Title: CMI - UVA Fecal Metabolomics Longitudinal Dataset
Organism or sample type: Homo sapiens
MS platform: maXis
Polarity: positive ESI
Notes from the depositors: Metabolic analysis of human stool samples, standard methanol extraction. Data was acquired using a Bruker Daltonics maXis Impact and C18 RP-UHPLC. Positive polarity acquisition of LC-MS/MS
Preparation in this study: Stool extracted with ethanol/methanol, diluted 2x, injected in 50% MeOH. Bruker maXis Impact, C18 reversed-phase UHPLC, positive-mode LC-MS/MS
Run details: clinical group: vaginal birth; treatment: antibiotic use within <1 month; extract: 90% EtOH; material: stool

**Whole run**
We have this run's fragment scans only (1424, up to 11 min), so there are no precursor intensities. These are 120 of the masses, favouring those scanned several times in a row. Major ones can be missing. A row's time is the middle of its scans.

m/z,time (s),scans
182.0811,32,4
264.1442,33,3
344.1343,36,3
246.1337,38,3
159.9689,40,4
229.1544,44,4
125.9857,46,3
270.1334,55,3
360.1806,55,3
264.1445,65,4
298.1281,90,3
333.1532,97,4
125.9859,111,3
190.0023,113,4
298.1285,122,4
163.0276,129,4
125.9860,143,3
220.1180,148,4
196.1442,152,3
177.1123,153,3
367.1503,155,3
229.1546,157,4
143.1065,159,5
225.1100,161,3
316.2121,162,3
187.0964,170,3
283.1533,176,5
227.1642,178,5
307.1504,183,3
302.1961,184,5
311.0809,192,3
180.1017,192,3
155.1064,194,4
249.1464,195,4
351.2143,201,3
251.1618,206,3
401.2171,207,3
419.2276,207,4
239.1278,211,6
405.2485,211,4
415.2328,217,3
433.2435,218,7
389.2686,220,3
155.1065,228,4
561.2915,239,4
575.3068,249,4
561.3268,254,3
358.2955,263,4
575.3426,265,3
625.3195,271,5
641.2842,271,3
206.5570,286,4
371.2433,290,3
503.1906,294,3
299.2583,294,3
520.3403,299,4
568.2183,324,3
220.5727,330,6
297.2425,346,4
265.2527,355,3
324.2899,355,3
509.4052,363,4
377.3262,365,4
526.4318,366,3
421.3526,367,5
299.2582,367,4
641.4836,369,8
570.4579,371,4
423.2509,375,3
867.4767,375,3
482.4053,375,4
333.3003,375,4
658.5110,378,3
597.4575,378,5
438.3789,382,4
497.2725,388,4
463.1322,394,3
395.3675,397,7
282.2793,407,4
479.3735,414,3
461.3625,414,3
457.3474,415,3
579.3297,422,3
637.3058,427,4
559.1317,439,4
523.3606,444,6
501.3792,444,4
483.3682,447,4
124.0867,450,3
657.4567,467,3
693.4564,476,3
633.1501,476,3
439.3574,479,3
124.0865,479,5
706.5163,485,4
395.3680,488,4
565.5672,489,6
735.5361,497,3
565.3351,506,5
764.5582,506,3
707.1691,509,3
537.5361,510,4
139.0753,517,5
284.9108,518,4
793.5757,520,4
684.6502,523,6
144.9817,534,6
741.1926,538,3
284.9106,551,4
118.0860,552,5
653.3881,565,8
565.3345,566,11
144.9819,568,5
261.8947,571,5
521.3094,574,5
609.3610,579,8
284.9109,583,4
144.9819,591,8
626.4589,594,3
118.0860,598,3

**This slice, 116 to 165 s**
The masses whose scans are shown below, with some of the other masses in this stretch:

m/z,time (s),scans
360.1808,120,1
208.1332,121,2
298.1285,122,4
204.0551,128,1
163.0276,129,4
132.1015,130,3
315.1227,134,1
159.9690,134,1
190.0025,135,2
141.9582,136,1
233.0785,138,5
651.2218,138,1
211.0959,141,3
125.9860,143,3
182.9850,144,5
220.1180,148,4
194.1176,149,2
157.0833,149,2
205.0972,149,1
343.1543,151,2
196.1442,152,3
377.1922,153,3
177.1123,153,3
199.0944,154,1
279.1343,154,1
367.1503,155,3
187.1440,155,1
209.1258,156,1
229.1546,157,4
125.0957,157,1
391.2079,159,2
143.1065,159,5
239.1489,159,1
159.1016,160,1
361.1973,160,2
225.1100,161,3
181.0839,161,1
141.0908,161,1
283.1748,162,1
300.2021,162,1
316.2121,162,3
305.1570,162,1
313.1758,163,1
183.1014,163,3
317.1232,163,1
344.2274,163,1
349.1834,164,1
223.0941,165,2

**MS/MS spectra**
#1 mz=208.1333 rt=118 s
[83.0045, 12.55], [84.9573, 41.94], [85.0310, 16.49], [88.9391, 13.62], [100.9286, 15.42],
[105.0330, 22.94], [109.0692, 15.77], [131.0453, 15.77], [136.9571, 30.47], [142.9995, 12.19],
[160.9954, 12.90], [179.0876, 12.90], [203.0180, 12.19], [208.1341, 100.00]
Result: Ion formula probably C12H18NO2+. Much of the strong signal is not assigned to this ion.

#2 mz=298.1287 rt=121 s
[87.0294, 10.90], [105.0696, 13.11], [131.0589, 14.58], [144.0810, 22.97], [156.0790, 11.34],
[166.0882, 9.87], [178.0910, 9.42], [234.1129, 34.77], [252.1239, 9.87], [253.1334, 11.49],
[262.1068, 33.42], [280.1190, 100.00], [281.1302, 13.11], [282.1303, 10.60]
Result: Ion formula probably C14H20NO6+. Estimated probability 0.86.
Annotated peaks:
  280.1190 C14H18NO5+ (H2O lost)
  262.1068 C14H16NO4+ (2 H2O lost)
  252.1239 C13H18NO4+ (CH2O2 lost)
  234.1129 C13H16NO3+ (CH2O2 + H2O lost)
  144.0810 C10H10N+
  105.0696 C8H9+

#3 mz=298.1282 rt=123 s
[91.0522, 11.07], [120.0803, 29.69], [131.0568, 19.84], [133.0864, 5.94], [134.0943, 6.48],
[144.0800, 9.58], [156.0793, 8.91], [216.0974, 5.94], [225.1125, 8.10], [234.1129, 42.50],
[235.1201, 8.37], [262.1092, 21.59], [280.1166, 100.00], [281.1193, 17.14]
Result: Ion C14H20NO6+, likely [M+H]+ of C14H19NO6; structure open. Estimated probability 0.91.
Annotated peaks:
  280.1166 C14H18NO5+ (H2O lost)
  234.1129 C13H16NO3+ (CH2O2 + H2O lost)
  225.1125 C12H17O4+ (C2H3NO2 lost)
  144.0800 C10H10N+
  133.0864 C6H13O3+
  120.0803 C8H10N+

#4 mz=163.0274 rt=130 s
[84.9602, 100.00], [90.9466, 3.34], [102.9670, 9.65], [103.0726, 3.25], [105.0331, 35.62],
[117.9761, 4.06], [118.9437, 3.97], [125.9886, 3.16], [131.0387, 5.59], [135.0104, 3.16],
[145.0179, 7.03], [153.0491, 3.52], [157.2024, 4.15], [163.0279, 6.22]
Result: Reads as inorganic or metal-containing ion. Estimated probability 0.80.

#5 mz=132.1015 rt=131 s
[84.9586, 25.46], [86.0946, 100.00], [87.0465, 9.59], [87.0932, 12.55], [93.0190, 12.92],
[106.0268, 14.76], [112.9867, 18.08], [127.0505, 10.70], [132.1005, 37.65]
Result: Composition C6H14NO2+; not identified further. This scan alone may not settle the call.

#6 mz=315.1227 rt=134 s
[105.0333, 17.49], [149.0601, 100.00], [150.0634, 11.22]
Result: Likely Diethylene glycol dibenzoate, O=C(OCCOCCOC(=O)c1ccccc1)c1ccccc1 (C18H18O5, [M+H]+). Estimated probability 0.84.
Structure candidates for C18H18O5 [M+H]+, most likely first:
  Diethylene glycol dibenzoate, O=C(OCCOCCOC(=O)c1ccccc1)c1ccccc1, p=0.84
  other, p=0.16
Annotated peaks:
  149.0601 C9H9O2+ (piece *CCOC(=O)c1ccccc1)
  105.0333 C7H5O+ benzoyl

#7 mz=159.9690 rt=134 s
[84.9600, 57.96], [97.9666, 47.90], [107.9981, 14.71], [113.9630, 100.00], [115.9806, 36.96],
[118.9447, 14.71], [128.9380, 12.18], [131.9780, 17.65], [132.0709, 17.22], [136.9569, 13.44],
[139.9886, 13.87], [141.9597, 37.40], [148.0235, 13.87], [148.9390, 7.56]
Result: Ion formula probably C4H2NO4S+. This scan alone may not settle the call.

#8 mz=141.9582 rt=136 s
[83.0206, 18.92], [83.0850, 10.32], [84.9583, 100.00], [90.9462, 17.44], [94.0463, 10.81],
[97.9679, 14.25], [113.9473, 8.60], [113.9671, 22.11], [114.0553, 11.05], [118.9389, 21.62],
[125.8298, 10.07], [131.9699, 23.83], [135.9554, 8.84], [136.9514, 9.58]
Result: Reads as inorganic or metal-containing ion. Estimated probability 0.80.

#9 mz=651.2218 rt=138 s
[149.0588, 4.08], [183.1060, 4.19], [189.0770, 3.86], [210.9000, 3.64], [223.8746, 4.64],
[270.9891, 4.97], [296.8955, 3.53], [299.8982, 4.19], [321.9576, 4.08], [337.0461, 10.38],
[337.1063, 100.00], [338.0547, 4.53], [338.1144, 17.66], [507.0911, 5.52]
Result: Ion formula probably C36H36NaO10+. This scan alone may not settle the call. Estimated probability 0.80.
Annotated peaks:
  338.1144 C20H18O5+•
  337.1063 C20H17O5+
  149.0588 C9H9O2+

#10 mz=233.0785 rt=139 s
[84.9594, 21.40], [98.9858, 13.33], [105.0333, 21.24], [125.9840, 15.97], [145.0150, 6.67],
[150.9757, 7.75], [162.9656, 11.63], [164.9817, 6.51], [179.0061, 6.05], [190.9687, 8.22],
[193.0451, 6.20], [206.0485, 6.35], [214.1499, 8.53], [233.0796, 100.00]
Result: Ion formula probably C11H14NaO4+. Another ion of the same compound would help confirm this.

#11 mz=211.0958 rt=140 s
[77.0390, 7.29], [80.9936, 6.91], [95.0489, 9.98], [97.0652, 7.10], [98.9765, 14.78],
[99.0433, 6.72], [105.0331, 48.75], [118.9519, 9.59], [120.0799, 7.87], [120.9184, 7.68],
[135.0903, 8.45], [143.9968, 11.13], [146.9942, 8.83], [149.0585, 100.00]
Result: Ion C11H15O4+, likely [M+H]+ of C11H14O4; structure open. This scan alone may not settle the call. Estimated probability 0.78.
Structure candidates for C11H14O4 [M+H]+, most likely first:
  2-(2-Hydroxyethoxy)ethyl benzoate, O=C(OCCOCCO)c1ccccc1, p=0.28
  2-(methoxymethoxy)ethyl benzoate, COCOCCOC(=O)c1ccccc1, p=0.04
  other, p=0.68
Annotated peaks:
  149.0585 C9H9O2+ (C2H6O2 lost)
  105.0331 C7H5O+
  99.0433 C5H7O2+
  97.0652 C6H9O+
  95.0489 C6H7O+
  77.0390 C6H5+

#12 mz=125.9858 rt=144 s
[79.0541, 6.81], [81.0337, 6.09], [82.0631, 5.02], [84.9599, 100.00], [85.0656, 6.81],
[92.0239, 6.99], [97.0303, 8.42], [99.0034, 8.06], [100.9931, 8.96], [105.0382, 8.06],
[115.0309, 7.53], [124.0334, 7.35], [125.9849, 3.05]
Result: Reads as inorganic or metal-containing ion. Estimated probability 0.80.

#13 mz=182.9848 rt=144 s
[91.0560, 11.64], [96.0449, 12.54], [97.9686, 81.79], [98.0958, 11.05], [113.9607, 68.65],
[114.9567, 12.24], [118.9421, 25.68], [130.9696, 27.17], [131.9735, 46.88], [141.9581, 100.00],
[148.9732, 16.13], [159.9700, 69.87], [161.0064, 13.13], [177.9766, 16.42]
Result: Reads as inorganic or metal-containing ion. This scan alone may not settle the call. Estimated probability 0.78.

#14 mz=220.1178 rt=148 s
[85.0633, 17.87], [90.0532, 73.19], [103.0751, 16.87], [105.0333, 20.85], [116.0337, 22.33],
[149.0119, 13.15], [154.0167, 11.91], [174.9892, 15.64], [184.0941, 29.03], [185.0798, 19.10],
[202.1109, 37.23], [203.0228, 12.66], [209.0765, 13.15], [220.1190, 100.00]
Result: Composition C9H18NO5+; not identified further.

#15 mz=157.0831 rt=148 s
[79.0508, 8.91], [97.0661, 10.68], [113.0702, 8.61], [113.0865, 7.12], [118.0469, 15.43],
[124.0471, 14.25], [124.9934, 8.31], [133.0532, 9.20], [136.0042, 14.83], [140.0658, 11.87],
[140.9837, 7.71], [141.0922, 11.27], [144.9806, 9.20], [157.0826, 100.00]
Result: Ion formula probably C6H14NaO3+. This scan alone may not settle the call.

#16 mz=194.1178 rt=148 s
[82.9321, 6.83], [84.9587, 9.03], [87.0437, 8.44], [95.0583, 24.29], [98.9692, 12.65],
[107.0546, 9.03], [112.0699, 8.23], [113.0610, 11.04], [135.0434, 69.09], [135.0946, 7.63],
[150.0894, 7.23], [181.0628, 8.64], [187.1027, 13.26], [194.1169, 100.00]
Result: Ion formula probably C11H16NO2+.

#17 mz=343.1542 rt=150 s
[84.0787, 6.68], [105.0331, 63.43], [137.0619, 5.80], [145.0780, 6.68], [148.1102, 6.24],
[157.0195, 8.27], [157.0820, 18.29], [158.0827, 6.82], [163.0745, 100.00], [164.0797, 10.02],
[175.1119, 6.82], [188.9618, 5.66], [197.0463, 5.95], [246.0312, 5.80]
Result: Likely Di(propylene glycol) dibenzoate, CC(COCC(C)OC(=O)c1ccccc1)OC(=O)c1ccccc1 or a close isomer (C20H22O5, [M+H]+). Estimated probability 0.72.
Structure candidates for C20H22O5 [M+H]+, most likely first:
  Di(propylene glycol) dibenzoate, CC(COCC(C)OC(=O)c1ccccc1)OC(=O)c1ccccc1, p=0.41
  2-(2-benzoyloxypropoxy)propyl benzoate, CC(COC(=O)c1ccccc1)OCC(C)OC(=O)c1ccccc1, p=0.21
  3-(3-benzoyloxypropoxy)propyl benzoate, O=C(OCCCOCCCOC(=O)c1ccccc1)c1ccccc1, p=0.11
  other, p=0.27
Annotated peaks:
  175.1119 C12H15O+
  163.0745 C10H11O2+
  105.0331 C7H5O+

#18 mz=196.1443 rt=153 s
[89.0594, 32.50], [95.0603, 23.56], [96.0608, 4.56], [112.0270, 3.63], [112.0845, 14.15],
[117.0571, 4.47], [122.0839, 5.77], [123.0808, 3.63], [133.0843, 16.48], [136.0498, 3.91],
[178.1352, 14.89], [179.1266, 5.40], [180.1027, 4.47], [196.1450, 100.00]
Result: Ion C10H18N3O+, likely [M+H]+ of C10H17N3O; structure open.

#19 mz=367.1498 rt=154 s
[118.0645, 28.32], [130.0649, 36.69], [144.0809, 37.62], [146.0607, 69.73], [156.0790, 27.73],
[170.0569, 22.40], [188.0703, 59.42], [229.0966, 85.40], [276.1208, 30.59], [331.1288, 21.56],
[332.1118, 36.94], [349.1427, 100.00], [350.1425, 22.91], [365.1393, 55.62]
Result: [M+H]+ of C17H22N2O7; best candidate, uncertain: 1-beta-D-Glucopyranosyl-L-tryptophan, NC(Cc1cn(C2OC(CO)C(O)C(O)C2O)c2ccccc12)C(=O)O. Estimated probability 0.67. Likely class: Nucleoside and nucleotide analogues.
Structure candidates for C17H22N2O7 [M+H]+, most likely first:
  1-beta-D-Glucopyranosyl-L-tryptophan, NC(Cc1cn(C2OC(CO)C(O)C(O)C2O)c2ccccc12)C(=O)O, p=0.67
  Tryptophan 2-C-mannoside, NC(Cc1c(C2OC(CO)C(O)C(O)C2O)[nH]c2ccccc12)C(=O)O, p=0.09
  other, p=0.24
Annotated peaks:
  332.1118 C17H18NO6+ (H2O + NH3 lost)
  331.1288 C17H19N2O5+ (2 H2O lost)
  276.1208 C15H18NO4+ (C2H5NO3 lost)
  229.0966 C13H13N2O2+
  188.0703 C11H10NO2+
  170.0569 C8H10O4+•
  144.0809 C10H10N+
  130.0649 C9H8N+
  118.0645 C8H8N+

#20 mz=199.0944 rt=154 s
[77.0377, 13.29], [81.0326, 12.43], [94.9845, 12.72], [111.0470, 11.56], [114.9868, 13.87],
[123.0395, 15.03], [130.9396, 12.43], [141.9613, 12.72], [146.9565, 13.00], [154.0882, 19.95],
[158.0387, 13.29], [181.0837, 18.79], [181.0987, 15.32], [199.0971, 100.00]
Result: Neutral losses: H2O to 181.0837. Low-mass fragments fit 77.0377 C6H5+.

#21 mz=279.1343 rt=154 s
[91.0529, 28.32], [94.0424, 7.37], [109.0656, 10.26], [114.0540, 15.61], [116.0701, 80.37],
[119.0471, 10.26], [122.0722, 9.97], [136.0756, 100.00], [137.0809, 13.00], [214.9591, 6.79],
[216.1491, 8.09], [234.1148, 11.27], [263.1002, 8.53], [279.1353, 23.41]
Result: Likely tyrosyl-proline, NC(Cc1ccc(O)cc1)C(=O)N1CCCC1C(=O)O or a close isomer (C14H18N2O4, [M+H]+). Estimated probability 0.75.
Annotated peaks:
  279.1353 C14H19N2O4+ precursor
  263.1002 C13H15N2O4+ (CH4 lost)
  136.0756 C8H10NO+
  116.0701 C5H10NO2+
  114.0540 C5H8NO2+
  109.0656 C7H9O+

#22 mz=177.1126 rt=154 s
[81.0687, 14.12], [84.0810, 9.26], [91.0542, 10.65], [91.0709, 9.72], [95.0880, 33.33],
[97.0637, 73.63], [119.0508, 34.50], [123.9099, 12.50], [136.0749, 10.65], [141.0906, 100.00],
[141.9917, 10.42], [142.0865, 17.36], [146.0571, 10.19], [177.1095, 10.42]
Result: Ion C8H17O4+, likely [M+H]+ of C8H16O4; structure open. Estimated probability 0.84.
Structure candidates for C8H16O4 [M+H]+, most likely first:
  2,3,5,6-tetramethyl-1,4-dioxane-2,5-diol, CC1OC(C)(O)C(C)OC1(C)O, p=0.06
  2,3-Dihydropyrenophorolic acid, CC(O)CCC(O)CCC(=O)O, p=0.06
  1,4-dimethylcyclohexane-1,2,4,5-tetrol, CC1(O)CC(O)C(C)(O)CC1O, p=0.05
  other, p=0.83
Annotated peaks:
  141.0906 C8H13O2+ (2 H2O lost)
  97.0637 C6H9O+
  91.0542 C7H7+
  81.0687 C6H9+

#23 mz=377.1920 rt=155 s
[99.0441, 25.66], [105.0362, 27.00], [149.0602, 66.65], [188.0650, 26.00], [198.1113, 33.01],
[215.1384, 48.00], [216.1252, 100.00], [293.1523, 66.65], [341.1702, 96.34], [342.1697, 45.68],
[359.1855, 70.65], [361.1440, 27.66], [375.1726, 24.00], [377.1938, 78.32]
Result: Neutral losses: 2 H2O to 341.1702, C6H10O5 to 215.1384. Low-mass fragments fit 99.0441 C5H7O2+.

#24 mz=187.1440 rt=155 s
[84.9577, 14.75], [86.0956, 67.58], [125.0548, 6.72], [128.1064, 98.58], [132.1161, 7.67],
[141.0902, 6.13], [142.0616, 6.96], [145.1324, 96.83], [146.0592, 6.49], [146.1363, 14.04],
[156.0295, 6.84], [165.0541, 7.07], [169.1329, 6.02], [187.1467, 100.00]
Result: Neutral losses: C2H2O to 145.1324. Candidate ion formulas, none certain: C9H19N2O2+ 0.85. If right, neutral C9H18N2O2, [M+H]+. Under C9H19N2O2+: peaks explained: 169.1329 C9H17N2O+, 145.1324 C7H17N2O+, 141.0902 C8H13O2+, 128.1064 C7H14NO+, 86.0956 C5H12N+. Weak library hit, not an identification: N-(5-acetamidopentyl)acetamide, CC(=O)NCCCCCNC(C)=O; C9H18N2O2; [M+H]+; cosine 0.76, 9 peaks.

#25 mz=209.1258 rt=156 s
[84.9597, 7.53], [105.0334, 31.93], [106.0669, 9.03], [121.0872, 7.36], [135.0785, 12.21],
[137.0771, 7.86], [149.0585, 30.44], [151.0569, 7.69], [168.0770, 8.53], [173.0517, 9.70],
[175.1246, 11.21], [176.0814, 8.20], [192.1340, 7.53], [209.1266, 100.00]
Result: Ion formula probably C9H18N2NaO2+. Another ion of the same compound would help confirm this.

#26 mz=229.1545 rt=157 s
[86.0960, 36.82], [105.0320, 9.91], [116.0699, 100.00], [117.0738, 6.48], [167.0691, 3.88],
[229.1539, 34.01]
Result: Ion C11H21N2O3+, likely [M+H]+ of C11H20N2O3; structure open. Estimated probability 0.85. Likely class: Carboxylic acids and derivatives. This scan alone may not settle the call.
Structure candidates for C11H20N2O3 [M+H]+, most likely first:
  H-Ile-Pro-OH, CCC(C)C(N)C(=O)N1CCCC1C(=O)O, p=0.17
  Leucylproline, CC(C)CC(N)C(=O)N1CCCC1C(=O)O, p=0.07
  other, p=0.76
Annotated peaks:
  229.1539 C11H21N2O3+ precursor
  116.0699 C5H10NO2+
  86.0960 C5H12N+

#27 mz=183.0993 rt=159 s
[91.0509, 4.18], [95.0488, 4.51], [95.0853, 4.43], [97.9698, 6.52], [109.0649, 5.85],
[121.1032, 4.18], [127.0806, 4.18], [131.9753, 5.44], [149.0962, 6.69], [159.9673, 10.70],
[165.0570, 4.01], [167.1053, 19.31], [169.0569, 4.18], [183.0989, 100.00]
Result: Ion formula probably C6H11N6O+. The call may need more than this one scan.

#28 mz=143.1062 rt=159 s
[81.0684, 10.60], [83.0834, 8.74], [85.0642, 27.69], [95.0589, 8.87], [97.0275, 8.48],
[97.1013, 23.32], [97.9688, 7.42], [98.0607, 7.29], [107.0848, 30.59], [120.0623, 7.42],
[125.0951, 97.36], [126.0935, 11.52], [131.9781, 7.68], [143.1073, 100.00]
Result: Ion C8H15O2+, likely [M+H]+ of C8H14O2; structure open. This scan alone may not settle the call. Estimated probability 0.74.
Annotated peaks:
  143.1073 C8H15O2+ precursor
  125.0951 C8H13O+ (H2O lost)
  107.0848 C8H11+ (2 H2O lost)
  97.1013 C7H13+ (CH2O2 lost)
  85.0642 C5H9O+ (C3H6O lost)

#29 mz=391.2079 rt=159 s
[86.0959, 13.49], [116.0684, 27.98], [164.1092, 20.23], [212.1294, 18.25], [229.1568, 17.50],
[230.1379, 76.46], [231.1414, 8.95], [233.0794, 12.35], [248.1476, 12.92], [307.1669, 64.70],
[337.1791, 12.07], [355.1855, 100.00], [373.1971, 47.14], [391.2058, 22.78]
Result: Ion C17H31N2O8+, likely [M+H]+ of C17H30N2O8; structure open. Estimated probability 0.95. Likely class: Carboxylic acids and derivatives.
Structure candidates for C17H30N2O8 [M+H]+, most likely first:
  CC(C)CC(NCC(=O)C(O)C(O)C(O)CO)C(=O)N1CCCC1C(=O)O (in silico), p=0.15
  other, p=0.85
Annotated peaks:
  391.2058 C17H31N2O8+ precursor
  373.1971 C17H29N2O7+ (H2O lost)
  355.1855 C17H27N2O6+ (2 H2O lost)
  248.1476 C11H22NO5+
  230.1379 C11H20NO4+
  229.1568 C16H21O+
  212.1294 C14H16N2+•
  86.0959 C5H12N+

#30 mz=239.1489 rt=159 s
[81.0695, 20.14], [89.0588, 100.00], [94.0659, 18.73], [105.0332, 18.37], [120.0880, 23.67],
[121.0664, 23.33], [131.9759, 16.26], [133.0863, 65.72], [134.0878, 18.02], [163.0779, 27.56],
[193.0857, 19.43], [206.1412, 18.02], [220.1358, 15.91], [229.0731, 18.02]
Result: Ion formula probably C10H23O6+. Much of the strong signal is not assigned to this ion.

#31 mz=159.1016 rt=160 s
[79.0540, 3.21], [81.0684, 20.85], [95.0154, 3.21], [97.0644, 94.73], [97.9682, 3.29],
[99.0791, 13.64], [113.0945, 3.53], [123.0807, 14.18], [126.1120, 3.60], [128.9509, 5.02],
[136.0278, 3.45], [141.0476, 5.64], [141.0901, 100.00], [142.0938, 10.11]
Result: Ion C8H15O3+, likely [M+H]+ of C8H14O3; structure open. This scan alone may not settle the call. Estimated probability 0.89.
Annotated peaks:
  141.0901 C8H13O2+ (H2O lost)
  123.0807 C8H11O+ (2 H2O lost)
  97.0644 C6H9O+ (C2H6O2 lost)

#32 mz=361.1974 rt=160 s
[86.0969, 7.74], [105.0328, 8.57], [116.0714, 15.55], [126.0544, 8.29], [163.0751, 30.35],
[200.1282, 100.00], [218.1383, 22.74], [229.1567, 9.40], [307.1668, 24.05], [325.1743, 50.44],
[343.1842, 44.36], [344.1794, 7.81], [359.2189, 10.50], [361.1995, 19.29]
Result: Ion C16H29N2O7+, likely [M+H]+ of C16H28N2O7; structure open. Estimated probability 0.73.
Annotated peaks:
  361.1995 C16H29N2O7+ precursor
  343.1842 C16H27N2O6+ (H2O lost)
  325.1743 C16H25N2O5+ (2 H2O lost)
  218.1383 C10H20NO4+
  200.1282 C10H18NO3+
  163.0751 C10H11O2+
  126.0544 C6H8NO2+
  105.0328 C7H5O+
  86.0969 C5H12N+

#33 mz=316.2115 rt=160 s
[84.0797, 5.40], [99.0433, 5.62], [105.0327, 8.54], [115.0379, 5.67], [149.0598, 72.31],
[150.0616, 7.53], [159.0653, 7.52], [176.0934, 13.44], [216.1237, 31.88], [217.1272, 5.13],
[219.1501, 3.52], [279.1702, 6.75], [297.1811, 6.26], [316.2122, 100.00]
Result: Tentatively COC(=O)CCC(=O)OCCN1C(C)(C)CC(O)CC1(C)C or a related isomer (C16H29NO5, [M+H]+). Estimated probability 0.52.
Structure candidates for C16H29NO5 [M+H]+, most likely first:
  COC(=O)CCC(=O)OCCN1C(C)(C)CC(O)CC1(C)C, p=0.41
  C=C(CC(=O)OC)OOCCN1C(C)(C)CC(O)CC1(C)C, p=0.07
  COC(=O)CCC(=O)OCCN1C(C)(C)CCC(O)C1(C)C, p=0.05
  other, p=0.47
Annotated peaks:
  316.2122 C16H30NO5+ precursor
  216.1237 C10H18NO4+
  159.0653 C7H11O4+
  149.0598 C9H9O2+
  115.0379 C5H7O3+
  105.0327 C7H5O+
  99.0433 C5H7O2+
  84.0797 C5H10N+

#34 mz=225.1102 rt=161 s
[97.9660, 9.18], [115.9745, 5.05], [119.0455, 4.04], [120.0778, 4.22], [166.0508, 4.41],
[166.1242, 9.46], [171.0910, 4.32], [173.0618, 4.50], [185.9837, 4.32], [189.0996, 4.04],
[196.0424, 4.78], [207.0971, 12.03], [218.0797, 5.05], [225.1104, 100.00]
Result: Ion formula probably C10H18NaO4+.

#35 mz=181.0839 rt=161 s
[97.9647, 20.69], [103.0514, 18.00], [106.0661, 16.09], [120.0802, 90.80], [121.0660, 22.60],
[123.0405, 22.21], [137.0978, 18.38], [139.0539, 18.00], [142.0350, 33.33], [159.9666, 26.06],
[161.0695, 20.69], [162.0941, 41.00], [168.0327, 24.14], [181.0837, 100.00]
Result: Elutes with scan 31, and the two masses fit one molecule, C8H14O3, as [M+H]+ there and [M+Na]+ here. From this scan alone: Low-mass fragments fit 120.0802 C8H10N+. Possible markers: 120.0802 (phenylalanine immonium).

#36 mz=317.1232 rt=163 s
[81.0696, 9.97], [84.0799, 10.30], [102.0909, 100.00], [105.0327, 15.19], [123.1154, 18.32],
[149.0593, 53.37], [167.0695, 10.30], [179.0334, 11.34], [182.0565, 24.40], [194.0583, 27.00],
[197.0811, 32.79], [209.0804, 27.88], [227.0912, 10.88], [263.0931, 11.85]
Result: Low-mass fragments fit 84.0799 C5H10N+, 81.0696 C6H9+.

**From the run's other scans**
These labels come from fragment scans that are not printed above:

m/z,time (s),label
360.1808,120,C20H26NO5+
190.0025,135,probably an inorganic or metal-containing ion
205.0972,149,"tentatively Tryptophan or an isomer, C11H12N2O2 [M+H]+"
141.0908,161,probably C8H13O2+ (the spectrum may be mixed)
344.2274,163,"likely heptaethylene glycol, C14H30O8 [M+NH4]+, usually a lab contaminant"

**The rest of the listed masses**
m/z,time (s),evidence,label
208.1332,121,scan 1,tentatively C12H18NO2+ (the spectrum may be mixed)
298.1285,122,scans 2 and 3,probably C14H19NO6 [M+H]+
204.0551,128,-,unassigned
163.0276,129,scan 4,probably an inorganic or metal-containing ion
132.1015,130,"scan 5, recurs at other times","probably C6H14NO2+ (perhaps background, or a peak's tail)"
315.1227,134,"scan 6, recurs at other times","likely Diethylene glycol dibenzoate, C18H18O5 [M+H]+, usually a lab contaminant (perhaps background, or a peak's tail)"
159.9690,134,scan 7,tentatively C4H2NO4S+
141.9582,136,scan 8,probably an inorganic or metal-containing ion
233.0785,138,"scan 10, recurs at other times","tentatively C11H14NaO4+ (perhaps background, or a peak's tail)"
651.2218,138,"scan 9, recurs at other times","tentatively C36H36NaO10+ (perhaps background, or a peak's tail)"
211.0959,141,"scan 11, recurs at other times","probably C11H14O4 [M+H]+ (perhaps background, or a peak's tail)"
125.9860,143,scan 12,probably an inorganic or metal-containing ion
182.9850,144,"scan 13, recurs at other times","probably an inorganic or metal-containing ion (perhaps background, or a peak's tail)"
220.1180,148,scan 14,probably C9H18NO5+
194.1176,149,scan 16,tentatively C11H16NO2+
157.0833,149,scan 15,tentatively C6H14NaO3+
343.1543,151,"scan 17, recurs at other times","likely Di(propylene glycol) dibenzoate or an isomer, C20H22O5 [M+H]+, usually a lab contaminant (perhaps background, or a peak's tail)"
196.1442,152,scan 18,probably C10H17N3O [M+H]+
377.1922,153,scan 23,unassigned
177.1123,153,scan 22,probably C8H16O4 [M+H]+
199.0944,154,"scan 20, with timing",probably [M+Na]+ of the molecule that gives 177.1123 (C8H16O4)
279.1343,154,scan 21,"likely tyrosyl-proline or an isomer, C14H18N2O4 [M+H]+"
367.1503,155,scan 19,"tentatively 1-beta-D-Glucopyranosyl-L-tryptophan, C17H22N2O7 [M+H]+"
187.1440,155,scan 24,unassigned
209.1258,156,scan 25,tentatively C9H18N2NaO2+
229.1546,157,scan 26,probably C11H20N2O3 [M+H]+
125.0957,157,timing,probably [M+H-H2O]+ of the molecule that gives 143.1065 (C8H14O2)
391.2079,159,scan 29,probably C17H30N2O8 [M+H]+
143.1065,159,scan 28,probably C8H14O2 [M+H]+
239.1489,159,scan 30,tentatively C10H23O6+ (the spectrum may be mixed)
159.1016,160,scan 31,probably C8H14O3 [M+H]+
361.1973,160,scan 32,probably C16H28N2O7 [M+H]+
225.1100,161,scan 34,tentatively C10H18NaO4+
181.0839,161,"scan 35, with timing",probably [M+Na]+ of the molecule that gives 159.1016 (C8H14O3)
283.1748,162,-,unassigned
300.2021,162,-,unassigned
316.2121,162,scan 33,"tentatively COC(=O)CCC(=O)OCCN1C(C)(C)CC(O)CC1(C)C or an isomer, C16H29NO5 [M+H]+, usually a lab contaminant"
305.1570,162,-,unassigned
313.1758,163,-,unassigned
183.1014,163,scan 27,tentatively C6H11N6O+
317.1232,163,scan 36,unassigned
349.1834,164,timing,"probably [M+Na]+ of the molecule that gives 344.2274 (likely heptaethylene glycol), usually a lab contaminant"
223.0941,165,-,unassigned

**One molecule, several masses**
- At 153 s, 2 masses probably come from one molecule, C8H16O4: 177.1123 [M+H]+ and 199.0944 [M+Na]+.
- At 159 s, 2 masses probably come from one molecule, C8H14O2: 143.1065 [M+H]+ and 125.0957 [M+H-H2O]+.
- At 160 s, 2 masses probably come from one molecule, C8H14O3: 159.1016 [M+H]+ and 181.0839 [M+Na]+.
- At 163 s, 2 masses probably come from one molecule, likely heptaethylene glycol (C14H30O8), usually a lab contaminant: 344.2274 [M+NH4]+ and 349.1834 [M+Na]+.